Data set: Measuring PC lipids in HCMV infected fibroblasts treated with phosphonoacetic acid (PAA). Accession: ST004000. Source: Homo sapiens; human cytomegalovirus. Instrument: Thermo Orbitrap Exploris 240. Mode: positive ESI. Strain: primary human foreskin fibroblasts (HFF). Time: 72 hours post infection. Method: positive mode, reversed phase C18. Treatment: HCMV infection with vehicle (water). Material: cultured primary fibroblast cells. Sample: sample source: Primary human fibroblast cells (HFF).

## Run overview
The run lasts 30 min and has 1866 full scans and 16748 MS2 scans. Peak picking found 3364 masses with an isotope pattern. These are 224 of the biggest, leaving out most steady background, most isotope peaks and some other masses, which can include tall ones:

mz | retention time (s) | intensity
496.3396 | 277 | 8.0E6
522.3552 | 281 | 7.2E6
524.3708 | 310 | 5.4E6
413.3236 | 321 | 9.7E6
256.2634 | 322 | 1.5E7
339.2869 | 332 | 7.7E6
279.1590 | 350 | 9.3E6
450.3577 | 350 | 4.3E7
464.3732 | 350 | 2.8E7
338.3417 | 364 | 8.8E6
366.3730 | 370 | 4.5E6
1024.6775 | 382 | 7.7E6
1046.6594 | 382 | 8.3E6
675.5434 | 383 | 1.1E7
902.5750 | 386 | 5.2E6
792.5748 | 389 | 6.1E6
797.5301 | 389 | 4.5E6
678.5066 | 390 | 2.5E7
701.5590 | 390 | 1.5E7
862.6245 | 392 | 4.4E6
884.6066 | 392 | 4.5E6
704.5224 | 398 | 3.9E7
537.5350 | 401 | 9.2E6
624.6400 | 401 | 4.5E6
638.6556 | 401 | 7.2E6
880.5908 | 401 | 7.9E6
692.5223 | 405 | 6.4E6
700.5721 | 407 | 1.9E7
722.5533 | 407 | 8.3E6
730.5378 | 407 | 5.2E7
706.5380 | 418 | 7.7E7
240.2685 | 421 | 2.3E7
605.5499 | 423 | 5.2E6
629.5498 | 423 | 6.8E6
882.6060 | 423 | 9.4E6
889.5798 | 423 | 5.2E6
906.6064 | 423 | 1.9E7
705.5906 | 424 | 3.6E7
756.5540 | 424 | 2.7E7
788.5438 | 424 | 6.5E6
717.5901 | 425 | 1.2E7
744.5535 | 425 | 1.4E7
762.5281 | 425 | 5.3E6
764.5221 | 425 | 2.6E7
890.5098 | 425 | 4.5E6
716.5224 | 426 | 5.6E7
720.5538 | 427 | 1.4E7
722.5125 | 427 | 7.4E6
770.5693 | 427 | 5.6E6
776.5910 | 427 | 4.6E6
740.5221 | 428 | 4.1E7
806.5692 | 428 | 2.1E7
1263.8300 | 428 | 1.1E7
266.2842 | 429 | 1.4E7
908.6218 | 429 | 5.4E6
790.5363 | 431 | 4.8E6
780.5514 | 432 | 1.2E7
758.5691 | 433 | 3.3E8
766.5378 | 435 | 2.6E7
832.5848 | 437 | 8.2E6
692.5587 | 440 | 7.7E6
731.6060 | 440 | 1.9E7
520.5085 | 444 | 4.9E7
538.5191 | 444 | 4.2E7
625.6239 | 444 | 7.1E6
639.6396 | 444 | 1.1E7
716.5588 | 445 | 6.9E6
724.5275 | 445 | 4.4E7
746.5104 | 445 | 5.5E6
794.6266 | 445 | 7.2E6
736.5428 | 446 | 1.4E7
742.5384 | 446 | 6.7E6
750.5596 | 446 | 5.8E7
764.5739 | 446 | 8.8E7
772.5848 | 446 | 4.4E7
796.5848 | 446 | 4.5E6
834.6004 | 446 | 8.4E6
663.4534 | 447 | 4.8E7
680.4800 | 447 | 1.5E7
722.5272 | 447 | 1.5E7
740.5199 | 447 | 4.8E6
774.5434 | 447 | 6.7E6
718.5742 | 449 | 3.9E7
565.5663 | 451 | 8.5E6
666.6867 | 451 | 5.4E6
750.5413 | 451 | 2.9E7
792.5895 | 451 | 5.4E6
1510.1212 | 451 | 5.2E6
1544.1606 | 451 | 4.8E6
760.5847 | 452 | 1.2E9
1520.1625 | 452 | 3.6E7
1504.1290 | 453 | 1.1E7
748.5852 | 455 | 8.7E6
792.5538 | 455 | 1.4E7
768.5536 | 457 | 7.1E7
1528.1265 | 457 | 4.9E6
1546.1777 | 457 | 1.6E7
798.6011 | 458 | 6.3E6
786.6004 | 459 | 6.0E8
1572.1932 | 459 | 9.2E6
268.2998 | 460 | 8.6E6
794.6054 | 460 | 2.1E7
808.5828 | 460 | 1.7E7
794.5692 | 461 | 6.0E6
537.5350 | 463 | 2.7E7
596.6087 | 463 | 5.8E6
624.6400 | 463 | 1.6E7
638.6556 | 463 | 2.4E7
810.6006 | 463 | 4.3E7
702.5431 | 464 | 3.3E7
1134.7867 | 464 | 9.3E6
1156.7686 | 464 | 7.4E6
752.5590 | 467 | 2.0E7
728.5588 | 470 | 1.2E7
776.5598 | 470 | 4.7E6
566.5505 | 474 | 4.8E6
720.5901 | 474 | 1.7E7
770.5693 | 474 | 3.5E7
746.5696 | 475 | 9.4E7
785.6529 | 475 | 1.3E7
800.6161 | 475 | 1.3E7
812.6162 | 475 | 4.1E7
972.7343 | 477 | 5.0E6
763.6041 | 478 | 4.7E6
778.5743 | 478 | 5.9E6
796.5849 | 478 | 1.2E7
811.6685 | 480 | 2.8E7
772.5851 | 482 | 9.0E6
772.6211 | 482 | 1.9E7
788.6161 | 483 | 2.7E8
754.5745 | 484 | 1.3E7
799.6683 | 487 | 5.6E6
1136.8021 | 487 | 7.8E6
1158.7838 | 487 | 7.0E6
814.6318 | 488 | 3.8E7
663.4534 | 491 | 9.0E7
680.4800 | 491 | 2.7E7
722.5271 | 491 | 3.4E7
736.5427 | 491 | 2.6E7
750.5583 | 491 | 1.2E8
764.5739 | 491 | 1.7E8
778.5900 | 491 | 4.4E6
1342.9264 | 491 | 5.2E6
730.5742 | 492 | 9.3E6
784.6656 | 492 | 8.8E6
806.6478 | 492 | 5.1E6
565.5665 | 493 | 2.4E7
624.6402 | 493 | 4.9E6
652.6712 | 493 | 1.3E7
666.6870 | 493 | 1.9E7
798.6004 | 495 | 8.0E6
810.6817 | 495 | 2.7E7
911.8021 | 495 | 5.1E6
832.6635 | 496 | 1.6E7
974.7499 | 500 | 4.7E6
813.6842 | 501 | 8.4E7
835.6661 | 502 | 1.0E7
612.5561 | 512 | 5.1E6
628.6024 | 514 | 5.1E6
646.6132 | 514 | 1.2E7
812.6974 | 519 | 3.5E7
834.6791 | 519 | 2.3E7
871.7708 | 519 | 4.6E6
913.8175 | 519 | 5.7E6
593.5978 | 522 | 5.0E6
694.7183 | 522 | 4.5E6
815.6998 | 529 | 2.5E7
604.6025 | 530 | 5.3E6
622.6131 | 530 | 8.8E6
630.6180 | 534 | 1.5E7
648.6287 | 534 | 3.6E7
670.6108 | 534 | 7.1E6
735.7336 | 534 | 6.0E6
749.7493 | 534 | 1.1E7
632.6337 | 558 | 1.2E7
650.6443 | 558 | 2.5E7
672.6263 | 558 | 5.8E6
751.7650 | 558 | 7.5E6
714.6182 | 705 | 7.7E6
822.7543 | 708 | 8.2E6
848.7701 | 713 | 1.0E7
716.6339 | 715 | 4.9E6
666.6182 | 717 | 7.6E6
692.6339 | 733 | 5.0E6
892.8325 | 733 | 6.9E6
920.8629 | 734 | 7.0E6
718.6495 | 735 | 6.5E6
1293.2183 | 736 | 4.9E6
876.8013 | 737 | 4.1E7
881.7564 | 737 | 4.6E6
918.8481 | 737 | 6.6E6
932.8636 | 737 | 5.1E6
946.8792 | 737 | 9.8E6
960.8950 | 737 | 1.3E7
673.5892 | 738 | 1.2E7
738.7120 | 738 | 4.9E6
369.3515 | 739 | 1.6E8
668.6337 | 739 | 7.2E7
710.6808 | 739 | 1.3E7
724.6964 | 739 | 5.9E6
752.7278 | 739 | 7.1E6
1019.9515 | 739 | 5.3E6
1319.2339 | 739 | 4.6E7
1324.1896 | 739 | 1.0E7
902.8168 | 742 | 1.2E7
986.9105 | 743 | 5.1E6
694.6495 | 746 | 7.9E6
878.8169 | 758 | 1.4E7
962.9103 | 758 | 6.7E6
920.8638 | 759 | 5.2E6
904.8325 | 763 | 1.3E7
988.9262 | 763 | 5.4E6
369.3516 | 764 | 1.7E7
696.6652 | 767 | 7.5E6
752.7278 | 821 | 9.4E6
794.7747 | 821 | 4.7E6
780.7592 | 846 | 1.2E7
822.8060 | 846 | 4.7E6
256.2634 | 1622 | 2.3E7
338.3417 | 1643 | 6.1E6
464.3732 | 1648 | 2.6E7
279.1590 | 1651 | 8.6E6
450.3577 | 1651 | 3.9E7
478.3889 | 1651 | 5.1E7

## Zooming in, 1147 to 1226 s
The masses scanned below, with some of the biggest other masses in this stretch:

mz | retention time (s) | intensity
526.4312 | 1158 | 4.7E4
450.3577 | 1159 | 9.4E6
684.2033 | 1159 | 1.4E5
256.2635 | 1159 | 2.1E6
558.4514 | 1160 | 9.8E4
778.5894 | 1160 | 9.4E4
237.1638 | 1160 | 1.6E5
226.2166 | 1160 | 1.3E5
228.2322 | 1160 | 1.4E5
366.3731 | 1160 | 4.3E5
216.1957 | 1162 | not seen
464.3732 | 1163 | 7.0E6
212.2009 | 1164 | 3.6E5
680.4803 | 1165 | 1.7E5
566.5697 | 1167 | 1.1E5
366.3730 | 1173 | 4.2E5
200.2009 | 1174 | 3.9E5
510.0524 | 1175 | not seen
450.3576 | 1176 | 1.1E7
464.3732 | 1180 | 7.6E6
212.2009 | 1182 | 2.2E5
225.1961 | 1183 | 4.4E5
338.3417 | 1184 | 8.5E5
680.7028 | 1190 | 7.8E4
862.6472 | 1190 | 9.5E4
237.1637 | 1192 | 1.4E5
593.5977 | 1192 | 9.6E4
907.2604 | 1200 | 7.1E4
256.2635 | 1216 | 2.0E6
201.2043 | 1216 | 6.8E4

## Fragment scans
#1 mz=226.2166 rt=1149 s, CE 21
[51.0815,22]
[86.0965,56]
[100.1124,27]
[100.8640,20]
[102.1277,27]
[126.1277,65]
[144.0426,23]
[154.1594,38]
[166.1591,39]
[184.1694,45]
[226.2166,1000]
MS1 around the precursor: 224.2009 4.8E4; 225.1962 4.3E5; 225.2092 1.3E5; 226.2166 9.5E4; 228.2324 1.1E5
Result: Tentative composition C14H28NO+. Confidence 0.84.
Peak assignments: 226.2166: precursor; 184.1694: C11H22NO+ (loss of C3H6); 166.1591: C11H20N+ (loss of C3H8O); 154.1594: C10H20N+ (loss of C4H8O); 126.1277: C8H16N+; 102.1277: C6H16N+; 100.1124: C6H14N+; 86.0965: C5H12N+

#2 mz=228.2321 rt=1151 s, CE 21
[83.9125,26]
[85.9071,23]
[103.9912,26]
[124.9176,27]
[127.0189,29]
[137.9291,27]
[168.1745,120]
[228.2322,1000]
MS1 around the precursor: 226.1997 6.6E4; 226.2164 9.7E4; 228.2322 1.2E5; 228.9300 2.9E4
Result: Likely formula C14H29NO ([M+H]+, ion C14H30NO+).

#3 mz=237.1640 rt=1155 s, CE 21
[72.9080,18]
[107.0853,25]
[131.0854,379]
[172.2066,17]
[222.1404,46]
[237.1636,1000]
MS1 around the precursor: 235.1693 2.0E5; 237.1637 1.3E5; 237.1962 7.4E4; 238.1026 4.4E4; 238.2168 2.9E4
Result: Composition C18H21+; not identified further. Confidence 0.99.
Peak assignments: 237.1636: precursor; 222.1404: C17H18+•; 131.0854: C10H11+; 107.0853: C8H11+

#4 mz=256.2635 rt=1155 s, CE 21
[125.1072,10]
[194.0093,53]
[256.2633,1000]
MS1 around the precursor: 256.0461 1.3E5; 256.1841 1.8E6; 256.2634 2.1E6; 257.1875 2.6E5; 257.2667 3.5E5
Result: Composition C16H34NO+; not identified further. May be an in-source fragment.

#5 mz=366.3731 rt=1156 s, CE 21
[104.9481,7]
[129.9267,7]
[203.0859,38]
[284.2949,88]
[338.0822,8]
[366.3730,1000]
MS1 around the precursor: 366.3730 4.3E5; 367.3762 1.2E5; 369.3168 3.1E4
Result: Tentative composition C24H48NO+. Confidence 0.89.
Peak assignments: 366.3730: precursor; 284.2949: C18H38NO+ (loss of C6H10)

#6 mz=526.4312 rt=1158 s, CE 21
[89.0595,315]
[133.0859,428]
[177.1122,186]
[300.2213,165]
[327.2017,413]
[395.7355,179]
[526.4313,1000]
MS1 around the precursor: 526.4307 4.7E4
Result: Likely formula C27H56O8 ([M+NH4]+, ion C27H60NO8+). Confidence 0.95.
Chance of each structure for C27H56O8 [M+NH4]+: CCCCCCCCCCCCCOCCOCCOCCOCCOCCOCCOCCO 0.19; CCCCCCCCCCCC(C)OCCOCCOCCOCCOCCOCCOCCO (in silico) 0.10; not listed 0.71
Peak assignments: 526.4313: precursor; 327.2017: C14H31O8+

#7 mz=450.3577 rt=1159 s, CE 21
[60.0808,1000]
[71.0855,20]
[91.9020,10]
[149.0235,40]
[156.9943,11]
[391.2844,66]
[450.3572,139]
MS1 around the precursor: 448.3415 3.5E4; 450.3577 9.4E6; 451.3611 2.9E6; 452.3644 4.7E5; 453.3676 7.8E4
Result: Composition C27H48NO4+; not identified further. Confidence 0.97.
Peak assignments: 450.3572: precursor; 391.2844: C24H39O4+ (loss of C3H9N); 149.0235: C8H5O3+; 60.0808: C3H10N+

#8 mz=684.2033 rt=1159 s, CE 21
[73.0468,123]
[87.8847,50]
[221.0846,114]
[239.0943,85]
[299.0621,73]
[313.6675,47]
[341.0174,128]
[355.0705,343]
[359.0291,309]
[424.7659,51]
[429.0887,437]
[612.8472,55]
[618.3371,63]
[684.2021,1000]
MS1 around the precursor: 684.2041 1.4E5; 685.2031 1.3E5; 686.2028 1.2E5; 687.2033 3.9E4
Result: Reads as siloxane background ion. Confidence 0.95.

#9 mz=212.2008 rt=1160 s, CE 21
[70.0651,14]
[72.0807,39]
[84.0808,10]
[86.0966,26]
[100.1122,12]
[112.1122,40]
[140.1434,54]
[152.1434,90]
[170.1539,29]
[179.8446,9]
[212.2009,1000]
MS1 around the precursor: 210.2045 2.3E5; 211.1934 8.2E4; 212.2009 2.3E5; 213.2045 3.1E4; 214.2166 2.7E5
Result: Composition C13H26NO+; not identified further. Confidence 0.99.
Peak assignments: 212.2009: precursor; 170.1539: C10H20NO+ (loss of C3H6); 152.1434: C10H18N+ (loss of C3H8O); 140.1434: C9H18N+ (loss of C4H8O); 112.1122: C7H14N+; 100.1122: C6H14N+; 86.0966: C5H12N+; 84.0808: C5H10N+; 72.0807: C4H10N+; 70.0651: C4H8N+

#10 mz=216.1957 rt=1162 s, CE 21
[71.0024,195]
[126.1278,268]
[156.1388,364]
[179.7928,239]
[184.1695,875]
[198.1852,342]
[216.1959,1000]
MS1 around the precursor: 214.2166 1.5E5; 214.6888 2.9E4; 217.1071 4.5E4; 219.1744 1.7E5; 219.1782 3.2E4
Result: Likely formula C12H25NO2 ([M+H]+, ion C12H26NO2+). Confidence 0.86.
Peak assignments: 216.1959: precursor; 198.1852: C12H24NO+ (loss of H2O); 184.1695: C11H22NO+ (loss of CH4O); 156.1388: C9H18NO+ (loss of C3H8O); 126.1278: C8H16N+ (loss of C4H10O2)

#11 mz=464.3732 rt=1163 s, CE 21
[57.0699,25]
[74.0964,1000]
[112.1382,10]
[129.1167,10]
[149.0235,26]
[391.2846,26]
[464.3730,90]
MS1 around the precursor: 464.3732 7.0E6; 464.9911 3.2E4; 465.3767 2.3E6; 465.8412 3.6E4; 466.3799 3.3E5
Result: Tentative composition C28H50NO4+. Confidence 0.78.
Peak assignments: 464.3730: precursor; 74.0964: C4H12N+

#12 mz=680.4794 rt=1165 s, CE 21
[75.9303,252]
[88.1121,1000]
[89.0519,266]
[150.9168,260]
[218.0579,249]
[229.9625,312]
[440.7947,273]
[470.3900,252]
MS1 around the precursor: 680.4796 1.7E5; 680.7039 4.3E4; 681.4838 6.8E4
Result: Composition C42H67NO4P+; not identified further. This ion alone may not settle the call. Confidence 0.93.
Peak assignments: 218.0579: C8H13NO4P+

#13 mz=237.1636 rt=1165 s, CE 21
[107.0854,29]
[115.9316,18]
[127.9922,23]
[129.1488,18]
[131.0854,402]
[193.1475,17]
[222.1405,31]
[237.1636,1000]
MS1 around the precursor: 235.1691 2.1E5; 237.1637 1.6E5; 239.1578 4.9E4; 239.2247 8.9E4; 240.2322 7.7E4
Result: Composition C18H21+; not identified further. Confidence 0.99.
Peak assignments: 237.1636: precursor; 131.0854: C10H11+; 107.0854: C8H11+

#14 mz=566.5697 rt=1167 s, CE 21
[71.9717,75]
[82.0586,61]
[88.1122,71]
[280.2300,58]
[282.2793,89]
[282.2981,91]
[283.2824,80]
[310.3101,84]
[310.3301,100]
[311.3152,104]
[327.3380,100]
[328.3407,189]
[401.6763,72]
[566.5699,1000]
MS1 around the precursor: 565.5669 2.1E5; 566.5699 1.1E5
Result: Composition C36H73N2O2+; not identified further. The selected precursor is its M+1 isotope peak.

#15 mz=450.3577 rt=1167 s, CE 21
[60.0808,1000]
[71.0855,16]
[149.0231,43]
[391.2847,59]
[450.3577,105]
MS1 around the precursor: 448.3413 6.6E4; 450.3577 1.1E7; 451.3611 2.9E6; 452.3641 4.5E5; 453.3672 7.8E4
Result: Composition C27H48NO4+; not identified further. Confidence 0.97.
Peak assignments: 450.3577: precursor; 391.2847: C24H39O4+ (loss of C3H9N); 149.0231: C8H5O3+; 60.0808: C3H10N+

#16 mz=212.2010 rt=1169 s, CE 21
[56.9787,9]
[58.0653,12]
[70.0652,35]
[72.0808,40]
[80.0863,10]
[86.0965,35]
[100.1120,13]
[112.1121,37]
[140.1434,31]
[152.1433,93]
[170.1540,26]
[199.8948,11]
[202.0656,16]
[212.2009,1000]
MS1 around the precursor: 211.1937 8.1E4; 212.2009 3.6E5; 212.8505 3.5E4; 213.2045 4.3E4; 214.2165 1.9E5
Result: Composition C13H26NO+; not identified further. Confidence 0.99.
Peak assignments: 212.2009: precursor; 170.1540: C10H20NO+ (loss of C3H6); 152.1433: C10H18N+ (loss of C3H8O); 140.1434: C9H18N+ (loss of C4H8O); 112.1121: C7H14N+; 100.1120: C6H14N+; 86.0965: C5H12N+; 72.0808: C4H10N+; 70.0652: C4H8N+; 58.0653: C3H8N+

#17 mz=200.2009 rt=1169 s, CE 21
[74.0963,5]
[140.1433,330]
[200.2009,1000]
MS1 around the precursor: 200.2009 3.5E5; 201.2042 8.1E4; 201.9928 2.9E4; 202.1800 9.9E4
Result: Composition C12H26NO+; not identified further. Confidence 1.00.
Peak assignments: 200.2009: precursor; 140.1433: C9H18N+ (loss of C3H8O)

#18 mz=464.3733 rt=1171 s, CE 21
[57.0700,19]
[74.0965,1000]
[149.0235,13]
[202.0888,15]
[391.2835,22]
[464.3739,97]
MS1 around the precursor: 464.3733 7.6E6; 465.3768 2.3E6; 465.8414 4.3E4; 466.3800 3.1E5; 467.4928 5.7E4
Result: Tentative composition C28H50NO4+. Confidence 0.78.
Peak assignments: 464.3739: precursor; 74.0965: C4H12N+

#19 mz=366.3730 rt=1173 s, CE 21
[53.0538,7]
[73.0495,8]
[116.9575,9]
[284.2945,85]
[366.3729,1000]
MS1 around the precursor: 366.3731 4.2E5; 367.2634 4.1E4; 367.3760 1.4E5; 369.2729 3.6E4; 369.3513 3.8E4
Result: Composition C24H48NO+; not identified further. Confidence 0.93.
Chance of each structure for C24H47NO [M+H]+: N-cyclohexyloctadecanamide, CCCCCCCCCCCCCCCCCC(=O)NC1CCCCC1 0.14; not listed 0.86
Peak assignments: 366.3729: precursor; 284.2945: C18H38NO+ (loss of C6H10)

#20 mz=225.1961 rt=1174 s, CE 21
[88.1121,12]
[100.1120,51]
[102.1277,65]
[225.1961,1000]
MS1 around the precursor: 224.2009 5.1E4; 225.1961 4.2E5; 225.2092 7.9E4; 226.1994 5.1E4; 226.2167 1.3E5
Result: Dicyclohexylurea, O=C(NC1CCCCC1)NC1CCCCC1; C13H24N2O, [M+H]+. No standard was run. Confidence 0.92.
Chance of each structure for C13H24N2O [M+H]+: Dicyclohexylurea, O=C(NC1CCCCC1)NC1CCCCC1 0.92; not listed 0.08
Peak assignments: 225.1961: precursor; 102.1277: C6H16N+; 100.1120: C6H14N+ from *NC1CCCCC1; 88.1121: C5H14N+

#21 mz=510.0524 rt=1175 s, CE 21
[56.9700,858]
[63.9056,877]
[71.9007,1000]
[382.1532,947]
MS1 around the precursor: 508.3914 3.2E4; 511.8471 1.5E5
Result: Reads as inorganic or metal-containing ion. Confidence 0.65.

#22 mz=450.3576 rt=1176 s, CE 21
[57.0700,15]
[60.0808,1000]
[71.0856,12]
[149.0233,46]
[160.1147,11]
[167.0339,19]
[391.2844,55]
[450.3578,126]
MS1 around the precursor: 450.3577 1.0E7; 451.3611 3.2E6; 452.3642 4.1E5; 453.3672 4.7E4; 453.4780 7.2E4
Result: Composition C27H48NO4+; not identified further. Confidence 0.97.
Peak assignments: 450.3578: precursor; 391.2844: C24H39O4+ (loss of C3H9N); 149.0233: C8H5O3+; 60.0808: C3H10N+

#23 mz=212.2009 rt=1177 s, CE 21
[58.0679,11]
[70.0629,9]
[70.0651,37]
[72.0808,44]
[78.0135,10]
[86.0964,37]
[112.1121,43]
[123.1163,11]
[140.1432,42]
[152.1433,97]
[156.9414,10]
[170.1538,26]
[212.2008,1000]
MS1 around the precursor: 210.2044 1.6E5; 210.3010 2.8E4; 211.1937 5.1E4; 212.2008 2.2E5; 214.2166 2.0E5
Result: Composition C13H26NO+; not identified further. Confidence 0.99.
Peak assignments: 212.2008: precursor; 170.1538: C10H20NO+ (loss of C3H6); 152.1433: C10H18N+ (loss of C3H8O); 140.1432: C9H18N+ (loss of C4H8O); 123.1163: C9H15+ (loss of C4H11NO); 112.1121: C7H14N+; 86.0964: C5H12N+; 72.0808: C4H10N+; 70.0651: C4H8N+

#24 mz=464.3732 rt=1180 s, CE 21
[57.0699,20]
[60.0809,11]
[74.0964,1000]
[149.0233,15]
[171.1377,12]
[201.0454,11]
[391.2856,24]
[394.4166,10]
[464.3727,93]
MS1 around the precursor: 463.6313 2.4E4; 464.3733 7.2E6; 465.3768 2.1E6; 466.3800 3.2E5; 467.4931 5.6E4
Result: Tentative composition C28H50NO4+. Confidence 0.78.
Peak assignments: 464.3727: precursor; 74.0964: C4H12N+

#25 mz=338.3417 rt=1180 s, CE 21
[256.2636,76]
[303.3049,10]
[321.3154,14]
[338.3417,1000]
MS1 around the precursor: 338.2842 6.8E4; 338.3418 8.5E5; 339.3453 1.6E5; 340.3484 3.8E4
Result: Composition C22H44NO+; not identified further. Confidence 0.97.
Peak assignments: 338.3417: precursor; 321.3154: C22H41O+ (loss of NH3); 303.3049: C22H39+ (loss of H2O + NH3); 256.2636: C16H34NO+ (loss of C6H10)

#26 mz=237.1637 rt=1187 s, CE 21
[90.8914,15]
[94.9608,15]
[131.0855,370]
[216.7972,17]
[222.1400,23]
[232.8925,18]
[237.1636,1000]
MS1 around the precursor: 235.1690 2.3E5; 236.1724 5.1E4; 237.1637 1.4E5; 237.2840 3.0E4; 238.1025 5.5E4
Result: Tentative composition C18H21+. Confidence 0.88.
Peak assignments: 237.1636: precursor; 131.0855: C10H11+

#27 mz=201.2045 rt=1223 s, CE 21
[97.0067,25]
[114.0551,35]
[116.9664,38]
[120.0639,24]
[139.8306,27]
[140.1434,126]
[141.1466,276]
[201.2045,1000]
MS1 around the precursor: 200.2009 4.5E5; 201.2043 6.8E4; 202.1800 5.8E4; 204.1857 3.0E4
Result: Composition C12H26NO+; not identified further. The selected precursor is its M+1 isotope peak.

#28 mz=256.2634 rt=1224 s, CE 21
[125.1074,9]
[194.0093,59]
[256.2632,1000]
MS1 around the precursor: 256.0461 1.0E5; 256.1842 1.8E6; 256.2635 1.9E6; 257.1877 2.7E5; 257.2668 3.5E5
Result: Composition C16H34NO+; not identified further. May be an in-source fragment. The spectrum may be mixed.

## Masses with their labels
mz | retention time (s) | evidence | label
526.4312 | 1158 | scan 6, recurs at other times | probably C27H56O8 [M+NH4]+ (perhaps background, or a peak's tail)
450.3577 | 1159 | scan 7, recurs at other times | C27H48NO4+ (perhaps background, or a peak's tail)
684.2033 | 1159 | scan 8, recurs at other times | probably a siloxane background ion (perhaps background, or a peak's tail)
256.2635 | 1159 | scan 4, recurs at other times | probably C16H34NO+ (perhaps background, or a peak's tail)
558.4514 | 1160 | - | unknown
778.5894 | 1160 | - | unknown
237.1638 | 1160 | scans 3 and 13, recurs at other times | C18H21+ (perhaps background, or a peak's tail)
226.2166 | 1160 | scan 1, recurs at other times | tentatively C14H28NO+ (perhaps background, or a peak's tail)
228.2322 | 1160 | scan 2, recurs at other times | probably C14H29NO [M+H]+ (perhaps background, or a peak's tail)
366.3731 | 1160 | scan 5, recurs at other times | tentatively C24H48NO+ (perhaps background, or a peak's tail)
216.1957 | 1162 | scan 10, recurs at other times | probably C12H25NO2 [M+H]+ (not in the survey scan, so doubtful) (perhaps background, or a peak's tail)
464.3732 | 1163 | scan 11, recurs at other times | tentatively C28H50NO4+ (perhaps background, or a peak's tail)
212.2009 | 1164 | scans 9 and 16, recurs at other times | C13H26NO+ (perhaps background, or a peak's tail)
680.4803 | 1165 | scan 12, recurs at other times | probably C42H67NO4P+ (perhaps background, or a peak's tail)
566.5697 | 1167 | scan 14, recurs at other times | perhaps an isotope peak of C36H73N2O2+ (perhaps background, or a peak's tail)
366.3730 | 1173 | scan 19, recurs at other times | C24H48NO+ (perhaps background, or a peak's tail)
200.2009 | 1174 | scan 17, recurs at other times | C12H26NO+ (perhaps background, or a peak's tail)
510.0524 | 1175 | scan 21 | probably an inorganic or metal-containing ion (not in the survey scan, so doubtful)
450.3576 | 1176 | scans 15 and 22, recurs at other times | C27H48NO4+ (perhaps background, or a peak's tail)
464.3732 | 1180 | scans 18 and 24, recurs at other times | tentatively C28H50NO4+ (perhaps background, or a peak's tail)
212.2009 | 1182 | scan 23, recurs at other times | C13H26NO+ (perhaps background, or a peak's tail)
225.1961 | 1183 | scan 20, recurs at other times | Dicyclohexylurea, C13H24N2O [M+H]+, usually a lab contaminant (perhaps background, or a peak's tail)
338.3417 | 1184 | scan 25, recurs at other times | C22H44NO+ (perhaps background, or a peak's tail)
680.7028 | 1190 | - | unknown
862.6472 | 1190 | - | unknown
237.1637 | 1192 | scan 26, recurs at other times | tentatively C18H21+ (perhaps background, or a peak's tail)
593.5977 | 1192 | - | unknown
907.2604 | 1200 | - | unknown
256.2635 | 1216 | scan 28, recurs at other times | probably C16H34NO+ (the spectrum may be mixed) (perhaps background, or a peak's tail)
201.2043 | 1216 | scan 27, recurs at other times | perhaps an isotope peak of C12H26NO+ (perhaps background, or a peak's tail)